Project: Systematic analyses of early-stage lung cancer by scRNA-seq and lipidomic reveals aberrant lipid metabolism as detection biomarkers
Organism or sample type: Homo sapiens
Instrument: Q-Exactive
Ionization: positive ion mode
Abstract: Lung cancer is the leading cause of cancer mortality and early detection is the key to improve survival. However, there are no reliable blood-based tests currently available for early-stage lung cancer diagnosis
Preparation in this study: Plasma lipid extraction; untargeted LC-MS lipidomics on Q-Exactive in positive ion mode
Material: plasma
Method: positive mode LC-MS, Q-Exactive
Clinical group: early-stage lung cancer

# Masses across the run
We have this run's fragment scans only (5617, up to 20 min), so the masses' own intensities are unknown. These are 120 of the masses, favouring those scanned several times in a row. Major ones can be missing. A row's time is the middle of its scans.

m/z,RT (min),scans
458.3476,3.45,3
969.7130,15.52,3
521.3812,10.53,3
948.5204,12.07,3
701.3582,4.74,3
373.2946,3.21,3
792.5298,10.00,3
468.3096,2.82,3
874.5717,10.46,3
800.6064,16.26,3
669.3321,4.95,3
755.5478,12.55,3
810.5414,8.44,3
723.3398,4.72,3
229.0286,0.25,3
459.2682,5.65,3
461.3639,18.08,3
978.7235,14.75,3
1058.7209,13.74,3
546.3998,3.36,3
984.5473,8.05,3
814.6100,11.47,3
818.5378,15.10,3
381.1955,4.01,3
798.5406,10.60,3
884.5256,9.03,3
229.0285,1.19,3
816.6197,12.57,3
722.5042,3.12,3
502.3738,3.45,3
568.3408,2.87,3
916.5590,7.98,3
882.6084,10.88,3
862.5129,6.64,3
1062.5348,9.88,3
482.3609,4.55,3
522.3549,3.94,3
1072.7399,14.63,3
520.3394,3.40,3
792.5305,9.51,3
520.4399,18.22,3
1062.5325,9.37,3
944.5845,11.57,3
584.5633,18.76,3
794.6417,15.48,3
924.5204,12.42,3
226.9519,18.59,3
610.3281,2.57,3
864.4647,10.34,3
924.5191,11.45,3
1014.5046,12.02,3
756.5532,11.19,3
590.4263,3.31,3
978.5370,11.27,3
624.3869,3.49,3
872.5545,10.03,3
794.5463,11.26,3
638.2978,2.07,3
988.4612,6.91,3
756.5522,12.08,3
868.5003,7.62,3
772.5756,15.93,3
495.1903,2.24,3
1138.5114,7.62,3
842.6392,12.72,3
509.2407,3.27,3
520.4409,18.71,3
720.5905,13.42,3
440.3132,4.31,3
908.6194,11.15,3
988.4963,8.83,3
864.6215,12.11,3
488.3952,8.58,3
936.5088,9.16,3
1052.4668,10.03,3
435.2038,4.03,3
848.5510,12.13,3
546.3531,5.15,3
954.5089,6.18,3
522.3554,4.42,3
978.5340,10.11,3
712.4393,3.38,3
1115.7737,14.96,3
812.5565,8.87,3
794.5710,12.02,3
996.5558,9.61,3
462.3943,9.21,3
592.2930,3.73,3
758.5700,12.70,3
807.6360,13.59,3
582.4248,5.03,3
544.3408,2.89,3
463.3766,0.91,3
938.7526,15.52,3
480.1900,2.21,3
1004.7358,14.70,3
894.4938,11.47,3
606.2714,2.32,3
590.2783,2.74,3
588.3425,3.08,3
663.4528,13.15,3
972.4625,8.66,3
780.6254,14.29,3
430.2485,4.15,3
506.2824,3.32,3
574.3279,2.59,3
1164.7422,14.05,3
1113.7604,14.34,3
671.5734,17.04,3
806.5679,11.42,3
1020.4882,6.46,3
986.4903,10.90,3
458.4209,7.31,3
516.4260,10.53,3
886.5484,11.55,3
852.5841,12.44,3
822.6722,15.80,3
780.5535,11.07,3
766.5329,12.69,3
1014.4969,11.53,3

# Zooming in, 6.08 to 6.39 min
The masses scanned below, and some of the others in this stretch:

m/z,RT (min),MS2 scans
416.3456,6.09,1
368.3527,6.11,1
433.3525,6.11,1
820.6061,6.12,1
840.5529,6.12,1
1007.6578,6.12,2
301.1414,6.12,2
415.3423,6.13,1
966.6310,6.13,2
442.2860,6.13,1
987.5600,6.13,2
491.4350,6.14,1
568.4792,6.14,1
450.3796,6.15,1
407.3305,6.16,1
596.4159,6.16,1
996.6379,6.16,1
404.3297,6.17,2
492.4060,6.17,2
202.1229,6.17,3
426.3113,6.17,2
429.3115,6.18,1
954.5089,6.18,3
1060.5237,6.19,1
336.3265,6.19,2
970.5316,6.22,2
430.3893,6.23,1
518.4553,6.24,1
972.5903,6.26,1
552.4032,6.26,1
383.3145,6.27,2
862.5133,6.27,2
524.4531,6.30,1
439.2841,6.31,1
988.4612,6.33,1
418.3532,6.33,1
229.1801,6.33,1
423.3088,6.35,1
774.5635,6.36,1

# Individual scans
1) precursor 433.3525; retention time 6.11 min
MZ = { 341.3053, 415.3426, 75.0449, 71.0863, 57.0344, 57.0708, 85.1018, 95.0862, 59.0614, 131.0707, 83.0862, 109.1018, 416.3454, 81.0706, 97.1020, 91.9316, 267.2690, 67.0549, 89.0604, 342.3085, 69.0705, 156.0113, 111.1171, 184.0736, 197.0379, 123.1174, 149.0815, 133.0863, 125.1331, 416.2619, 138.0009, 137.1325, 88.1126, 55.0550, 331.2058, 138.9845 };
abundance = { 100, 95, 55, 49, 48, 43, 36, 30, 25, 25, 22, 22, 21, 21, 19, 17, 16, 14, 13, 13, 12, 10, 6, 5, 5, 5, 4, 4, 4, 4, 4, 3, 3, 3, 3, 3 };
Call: [M+H]+ of C24H48O6; a weak lead is 3-(2,3-Dihydroxypropoxy)-2-hydroxypropyl stearate, CCCCCCCCCCCCCCCCCC(=O)OCC(O)COCC(O)CO or something close to it. Class: Glycerolipids.
Peak assignments:
- 57.0344 C3H5O+
- 57.0708 C4H9+
- 67.0549 C5H7+
- 69.0705 C5H9+
- 71.0863 C5H11+
- 75.0449 C3H7O2+
- 81.0706 C6H9+
- 83.0862 C6H11+
- 85.1018 C6H13+
- 95.0862 C7H11+
- 97.1020 C7H13+
- 109.1018 C8H13+
- 111.1171 C8H15+
- 123.1174 C9H15+
- 125.1331 C9H17+
- 131.0707 C6H11O3+
- 149.0815 C6H13O4+
- 267.2690 C18H35O+ (loss of C6H14O5)
- 341.3053 C21H41O3+ (loss of C3H8O3)
- 415.3426 C24H47O5+ (loss of H2O)

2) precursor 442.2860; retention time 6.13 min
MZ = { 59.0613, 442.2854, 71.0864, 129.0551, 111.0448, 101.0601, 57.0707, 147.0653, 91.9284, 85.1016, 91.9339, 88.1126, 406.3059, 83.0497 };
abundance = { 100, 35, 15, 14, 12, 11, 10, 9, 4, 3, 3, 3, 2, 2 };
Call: Small ions: 71.0864 C5H11+, 59.0613 C2H7N2+, 57.0707 C4H9+.

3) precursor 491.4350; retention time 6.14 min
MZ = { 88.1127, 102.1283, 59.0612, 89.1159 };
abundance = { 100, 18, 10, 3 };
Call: Candidate ion formulas, none certain: C34H55N2+ 0.68. If C34H55N2+: assigned product ions: 102.1283 C6H16N+, 88.1127 C5H14N+, 59.0612 C2H7N2+.

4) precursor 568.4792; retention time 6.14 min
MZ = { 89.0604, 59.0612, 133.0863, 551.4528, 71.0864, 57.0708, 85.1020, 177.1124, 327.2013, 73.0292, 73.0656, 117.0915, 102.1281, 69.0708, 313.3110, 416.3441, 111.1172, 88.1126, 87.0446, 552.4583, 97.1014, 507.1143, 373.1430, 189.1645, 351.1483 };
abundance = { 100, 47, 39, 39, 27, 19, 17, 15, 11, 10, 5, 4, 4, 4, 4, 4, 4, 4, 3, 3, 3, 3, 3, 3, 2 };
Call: [M+NH4]+ of C30H62O8; a weak lead is CCCCCCCCCCCCCCCCOCCOCCOCCOCCOCCOCCOCCO or something close to it.
Peak assignments:
- 57.0708 C4H9+
- 69.0708 C5H9+
- 71.0864 C5H11+
- 73.0292 C3H5O2+
- 73.0656 C4H9O+
- 85.1020 C6H13+
- 117.0915 C6H13O2+
- 327.2013 C14H31O8+
- 551.4528 C30H63O8+ (loss of NH3)

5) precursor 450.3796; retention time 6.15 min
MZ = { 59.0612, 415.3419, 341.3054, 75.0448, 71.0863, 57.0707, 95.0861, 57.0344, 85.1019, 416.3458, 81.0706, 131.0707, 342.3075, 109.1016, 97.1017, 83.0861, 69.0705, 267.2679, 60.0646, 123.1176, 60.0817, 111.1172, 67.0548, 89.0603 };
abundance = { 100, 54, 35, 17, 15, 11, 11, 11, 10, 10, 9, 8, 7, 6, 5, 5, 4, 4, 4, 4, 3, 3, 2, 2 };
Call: Elutes with scan 1, and together they fit one molecule, C24H48O6, as [M+H]+ there and [M+NH4]+ here. That would make the ion C24H52NO6+.
Chance of each structure for C24H48O6 [M+NH4]+:
- 3-(2,3-Dihydroxypropoxy)-2-hydroxypropyl stearate, CCCCCCCCCCCCCCCCCC(=O)OCC(O)COCC(O)CO (0.33)
- CCCCCCCCCCCCCCCCCC(=O)OC(CO)COCC(O)CO (0.04)
- CC(C)CCCCCCCCCCCCCCC(=O)OCC(O)COCC(O)CO (0.03)
- other (0.60)
Peak assignments:
- 57.0344 C3H5O+
- 57.0707 C4H9+
- 71.0863 C5H11+
- 75.0448 C3H7O2+
- 81.0706 C6H9+
- 83.0861 C6H11+
- 85.1019 C6H13+
- 95.0861 C7H11+
- 97.1017 C7H13+
- 109.1016 C8H13+
- 131.0707 C6H11O3+
- 341.3054 C21H41O3+
- 415.3419 C24H47O5+ (loss of H2O + NH3)

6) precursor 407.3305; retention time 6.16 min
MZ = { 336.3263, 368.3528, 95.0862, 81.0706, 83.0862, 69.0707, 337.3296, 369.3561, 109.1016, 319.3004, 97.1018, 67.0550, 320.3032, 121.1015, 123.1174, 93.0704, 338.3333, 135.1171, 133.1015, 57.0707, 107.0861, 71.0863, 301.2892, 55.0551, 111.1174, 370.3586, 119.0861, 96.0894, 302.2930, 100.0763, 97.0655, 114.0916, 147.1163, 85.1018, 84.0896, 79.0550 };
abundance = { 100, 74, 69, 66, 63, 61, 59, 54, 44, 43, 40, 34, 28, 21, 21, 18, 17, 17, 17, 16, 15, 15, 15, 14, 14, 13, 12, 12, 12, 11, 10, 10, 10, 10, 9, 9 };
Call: Small ions: 135.1171 C10H15+, 133.1015 C10H13+, 123.1174 C9H15+, 121.1015 C9H13+, 119.0861 C9H11+, 111.1174 C8H15+, 109.1016 C8H13+, 107.0861 C8H11+, 97.1018 C7H13+, 95.0862 C7H11+, 93.0704 C7H9+, 85.1018 C6H13+, 83.0862 C6H11+, 81.0706 C6H9+, 79.0550 C6H7+, 71.0863 C5H11+, 69.0707 C5H9+, 67.0550 C5H7+, 57.0707 C4H9+, 55.0551 C4H7+.

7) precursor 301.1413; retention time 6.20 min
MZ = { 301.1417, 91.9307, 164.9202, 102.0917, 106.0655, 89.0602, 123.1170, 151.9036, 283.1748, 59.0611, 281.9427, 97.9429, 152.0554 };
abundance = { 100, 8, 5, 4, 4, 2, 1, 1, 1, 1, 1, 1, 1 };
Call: Small ions: 123.1170 C9H15+, 106.0655 C7H8N+, 89.0602 C4H9O2+, 59.0611 C2H7N2+. Possible markers: 89.0602 (polyethylene glycol unit).

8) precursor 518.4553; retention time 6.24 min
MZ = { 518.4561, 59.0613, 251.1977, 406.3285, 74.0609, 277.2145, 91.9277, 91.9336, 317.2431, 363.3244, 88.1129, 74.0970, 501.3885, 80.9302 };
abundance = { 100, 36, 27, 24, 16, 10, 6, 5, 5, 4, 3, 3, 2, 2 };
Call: Small ions: 88.1129 C5H14N+, 74.0970 C4H12N+, 74.0609 C3H8NO+, 59.0613 C2H7N2+.

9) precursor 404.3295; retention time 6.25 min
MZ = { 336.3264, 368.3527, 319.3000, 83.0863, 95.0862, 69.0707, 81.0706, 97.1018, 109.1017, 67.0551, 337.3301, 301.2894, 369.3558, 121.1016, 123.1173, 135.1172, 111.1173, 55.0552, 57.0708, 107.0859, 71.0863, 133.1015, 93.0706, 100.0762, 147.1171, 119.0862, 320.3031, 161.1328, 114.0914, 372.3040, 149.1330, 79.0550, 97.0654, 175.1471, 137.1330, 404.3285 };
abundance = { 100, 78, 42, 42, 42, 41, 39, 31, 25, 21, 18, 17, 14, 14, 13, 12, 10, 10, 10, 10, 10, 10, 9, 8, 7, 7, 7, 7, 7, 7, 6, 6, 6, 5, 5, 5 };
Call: Ion formula probably C23H47ClNO2+.
Peak assignments:
- 55.0552 C4H7+
- 57.0708 C4H9+
- 67.0551 C5H7+
- 69.0707 C5H9+
- 71.0863 C5H11+
- 79.0550 C6H7+
- 81.0706 C6H9+
- 83.0863 C6H11+
- 93.0706 C7H9+
- 95.0862 C7H11+
- 97.0654 C6H9O+
- 97.1018 C7H13+
- 100.0762 C5H10NO+
- 107.0859 C8H11+
- 109.1017 C8H13+
- 111.1173 C8H15+
- 114.0914 C6H12NO+
- 119.0862 C9H11+
- 121.1016 C9H13+
- 123.1173 C9H15+
- 133.1015 C10H13+
- 135.1172 C10H15+
- 137.1330 C10H17+
- 147.1171 C11H15+
- 149.1330 C11H17+
- 161.1328 C12H17+
- 336.3264 C22H42NO+
- 368.3527 C23H46NO2+ (loss of HCl)
- 372.3040 C22H43ClNO+ (loss of CH4O)
- 404.3285 C23H47ClNO2+ precursor

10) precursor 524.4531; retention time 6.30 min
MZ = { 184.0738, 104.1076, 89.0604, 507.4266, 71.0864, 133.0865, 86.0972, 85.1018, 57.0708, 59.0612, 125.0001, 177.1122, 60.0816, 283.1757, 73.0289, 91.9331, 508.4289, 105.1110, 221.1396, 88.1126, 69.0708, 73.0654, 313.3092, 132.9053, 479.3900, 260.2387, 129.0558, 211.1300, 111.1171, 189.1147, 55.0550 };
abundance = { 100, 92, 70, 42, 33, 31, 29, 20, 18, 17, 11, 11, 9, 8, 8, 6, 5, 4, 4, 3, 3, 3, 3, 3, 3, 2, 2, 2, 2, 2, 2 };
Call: Mass differences fit NH3 to 507.4266. Small ions: 104.1076 C5H14NO+, 89.0604 C4H9O2+, 86.0972 C5H12N+, 85.1018 C6H13+, 73.0289 C3H5O2+, 71.0864 C5H11+, 60.0816 C3H10N+, 59.0612 C2H7N2+, 57.0708 C4H9+. Possible markers: 104.1076 (choline), 89.0604 (polyethylene glycol unit).

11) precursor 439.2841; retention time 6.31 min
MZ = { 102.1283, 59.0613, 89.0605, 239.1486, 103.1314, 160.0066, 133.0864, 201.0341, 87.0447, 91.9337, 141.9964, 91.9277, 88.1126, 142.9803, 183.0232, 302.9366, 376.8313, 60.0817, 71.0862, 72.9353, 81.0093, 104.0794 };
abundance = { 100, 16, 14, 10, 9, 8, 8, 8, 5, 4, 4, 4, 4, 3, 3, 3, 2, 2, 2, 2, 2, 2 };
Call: Ion formula probably C23H44KO5+. Another ion of the same compound would help confirm this. Some main peaks are unassigned, so the spectrum may be mixed.

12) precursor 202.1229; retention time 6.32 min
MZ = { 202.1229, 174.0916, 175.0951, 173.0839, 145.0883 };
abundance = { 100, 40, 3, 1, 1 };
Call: Tentatively 6-ethoxy-2,4-dimethylquinoline, CCOc1ccc2nc(C)cc(C)c2c1 (C13H15NO, [M+H]+).
Chance of each structure for C13H15NO [M+H]+:
- 6-ethoxy-2,4-dimethylquinoline, CCOc1ccc2nc(C)cc(C)c2c1 (0.67)
- other (0.33)
Peak assignments:
- 174.0916 C11H12NO+ (loss of C2H4)
- 202.1229 C13H16NO+ precursor

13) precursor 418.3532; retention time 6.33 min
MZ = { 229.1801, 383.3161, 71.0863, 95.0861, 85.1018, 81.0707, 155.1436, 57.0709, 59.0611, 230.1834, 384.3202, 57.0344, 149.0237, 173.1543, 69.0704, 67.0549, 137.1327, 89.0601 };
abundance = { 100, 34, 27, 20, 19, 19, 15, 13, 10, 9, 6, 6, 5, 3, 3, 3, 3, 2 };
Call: Ion formula probably C23H48NO5+.
Peak assignments:
- 57.0344 C3H5O+
- 57.0709 C4H9+
- 71.0863 C5H11+
- 81.0707 C6H9+
- 85.1018 C6H13+
- 95.0861 C7H11+
- 155.1436 C10H19O+
- 229.1801 C13H25O3+ (loss of C10H23NO2)
- 383.3161 C23H43O4+ (loss of H2O + NH3)

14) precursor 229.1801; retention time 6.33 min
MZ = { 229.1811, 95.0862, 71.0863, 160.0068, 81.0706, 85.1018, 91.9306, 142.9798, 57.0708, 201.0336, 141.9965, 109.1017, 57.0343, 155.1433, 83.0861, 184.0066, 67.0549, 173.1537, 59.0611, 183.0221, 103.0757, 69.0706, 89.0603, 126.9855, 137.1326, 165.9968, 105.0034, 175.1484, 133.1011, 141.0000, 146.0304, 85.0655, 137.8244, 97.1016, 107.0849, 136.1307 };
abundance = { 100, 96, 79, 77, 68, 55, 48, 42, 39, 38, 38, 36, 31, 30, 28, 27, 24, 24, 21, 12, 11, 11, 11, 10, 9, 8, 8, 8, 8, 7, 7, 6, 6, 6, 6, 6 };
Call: Ion formula C13H25O3+; adduct and structure open. Class: Glycerolipids.
Peak assignments:
- 57.0343 C3H5O+ (loss of C10H20O2)
- 57.0708 C4H9+ (loss of C9H16O3)
- 67.0549 C5H7+ (loss of C8H18O3)
- 69.0706 C5H9+ (loss of C8H16O3)
- 71.0863 C5H11+ (loss of C8H14O3)
- 81.0706 C6H9+ (loss of C7H16O3)
- 83.0861 C6H11+ (loss of C7H14O3)
- 85.0655 C5H9O+ (loss of C8H16O2)
- 85.1018 C6H13+ (loss of C7H12O3)
- 95.0862 C7H11+ (loss of C6H14O3)
- 97.1016 C7H13+ (loss of C6H12O3)
- 103.0757 C5H11O2+ (loss of C8H14O)
- 107.0849 C8H11+
- 109.1017 C8H13+ (loss of C5H12O3)
- 133.1011 C10H13+
- 137.1326 C10H17+ (loss of C3H8O3)
- 155.1433 C10H19O+ (loss of C3H6O2)
- 173.1537 C10H21O2+ (loss of C3H4O)
- 175.1484 C13H19+ (loss of 3 H2O)
- 229.1811 C13H25O3+ precursor

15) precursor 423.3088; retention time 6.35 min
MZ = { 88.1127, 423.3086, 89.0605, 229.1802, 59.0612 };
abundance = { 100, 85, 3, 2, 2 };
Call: Ion formula C23H44NaO5+; adduct and structure open. Another ion of the same compound would help confirm this. Some main peaks are unassigned, so the spectrum may be mixed.

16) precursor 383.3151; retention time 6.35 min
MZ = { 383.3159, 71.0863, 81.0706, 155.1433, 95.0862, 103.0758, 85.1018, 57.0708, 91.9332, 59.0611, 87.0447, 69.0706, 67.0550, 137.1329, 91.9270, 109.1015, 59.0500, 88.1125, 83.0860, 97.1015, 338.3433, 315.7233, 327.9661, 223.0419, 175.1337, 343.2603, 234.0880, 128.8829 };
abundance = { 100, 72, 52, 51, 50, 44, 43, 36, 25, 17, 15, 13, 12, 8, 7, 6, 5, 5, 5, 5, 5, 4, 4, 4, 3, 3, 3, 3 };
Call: Ion formula probably C23H43O4+.
Peak assignments:
- 57.0708 C4H9+
- 59.0500 C3H7O+
- 67.0550 C5H7+
- 69.0706 C5H9+
- 71.0863 C5H11+
- 81.0706 C6H9+
- 83.0860 C6H11+
- 85.1018 C6H13+
- 87.0447 C4H7O2+
- 95.0862 C7H11+
- 97.1015 C7H13+
- 103.0758 C5H11O2+
- 109.1015 C8H13+
- 137.1329 C10H17+
- 155.1433 C10H19O+
- 175.1337 C9H19O3+
- 383.3159 C23H43O4+ precursor

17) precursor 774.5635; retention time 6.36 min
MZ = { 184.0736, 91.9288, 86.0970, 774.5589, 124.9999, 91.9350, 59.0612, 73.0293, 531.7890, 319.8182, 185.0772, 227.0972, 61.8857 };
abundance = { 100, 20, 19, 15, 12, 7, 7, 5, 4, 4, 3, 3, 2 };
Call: Likely the lipid PC 34:2;O (C42H80NO9P, [M+H]+).
Peak assignments:
- 73.0293 C3H5O2+
- 86.0970 C5H12N+
- 124.9999 C2H6O4P+
- 774.5589 C42H81NO9P+ precursor

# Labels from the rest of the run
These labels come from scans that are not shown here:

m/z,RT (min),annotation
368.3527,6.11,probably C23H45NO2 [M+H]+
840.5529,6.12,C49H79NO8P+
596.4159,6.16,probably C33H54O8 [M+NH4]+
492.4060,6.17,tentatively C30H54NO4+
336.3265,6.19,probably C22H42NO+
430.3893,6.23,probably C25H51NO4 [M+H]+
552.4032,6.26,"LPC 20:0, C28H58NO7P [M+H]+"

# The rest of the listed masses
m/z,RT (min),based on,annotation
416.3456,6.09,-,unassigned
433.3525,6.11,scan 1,"tentatively 3-(2,3-Dihydroxypropoxy)-2-hydroxypropyl stearate or an isomer, C24H48O6 [M+H]+, usually a lab contaminant"
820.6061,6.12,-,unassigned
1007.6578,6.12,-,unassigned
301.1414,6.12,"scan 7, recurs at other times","unassigned (perhaps background, or a peak's tail)"
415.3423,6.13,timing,"probably [M+H-H2O]+ of the molecule that gives 433.3525 (C24H48O6), usually a lab contaminant"
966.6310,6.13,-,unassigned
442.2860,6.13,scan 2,unassigned
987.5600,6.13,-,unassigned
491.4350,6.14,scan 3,unassigned
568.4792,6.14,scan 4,"tentatively CCCCCCCCCCCCCCCCOCCOCCOCCOCCOCCOCCOCCO or an isomer, C30H62O8 [M+NH4]+, usually a lab contaminant"
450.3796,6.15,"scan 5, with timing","probably [M+NH4]+ of the molecule that gives 433.3525 (C24H48O6), usually a lab contaminant"
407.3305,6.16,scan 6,unassigned
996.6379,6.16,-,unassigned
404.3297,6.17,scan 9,tentatively C23H47ClNO2+
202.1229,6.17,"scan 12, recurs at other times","tentatively 6-ethoxy-2,4-dimethylquinoline, C13H15NO [M+H]+ (perhaps background, or a peak's tail)"
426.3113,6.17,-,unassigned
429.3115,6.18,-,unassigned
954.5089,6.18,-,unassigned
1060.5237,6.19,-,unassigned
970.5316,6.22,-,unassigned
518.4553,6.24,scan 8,unassigned
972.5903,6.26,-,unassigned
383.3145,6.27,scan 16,tentatively C23H43O4+
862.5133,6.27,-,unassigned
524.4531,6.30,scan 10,unassigned
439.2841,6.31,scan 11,tentatively C23H44KO5+ (the spectrum may be mixed)
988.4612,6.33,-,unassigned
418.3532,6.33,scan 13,tentatively C23H48NO5+
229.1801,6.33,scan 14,C13H25O3+
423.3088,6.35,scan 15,probably C23H44NaO5+ (the spectrum may be mixed)
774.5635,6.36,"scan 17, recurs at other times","likely PC 34:2;O, C42H80NO9P [M+H]+ (perhaps background, or a peak's tail)"

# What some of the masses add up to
- At 6.11 min, 3 masses probably come from one molecule, tentatively 3-(2,3-Dihydroxypropoxy)-2-hydroxypropyl stearate or an isomer (C24H48O6), usually a lab contaminant: 433.3525 [M+H]+, 450.3796 [M+NH4]+ and 415.3423 [M+H-H2O]+.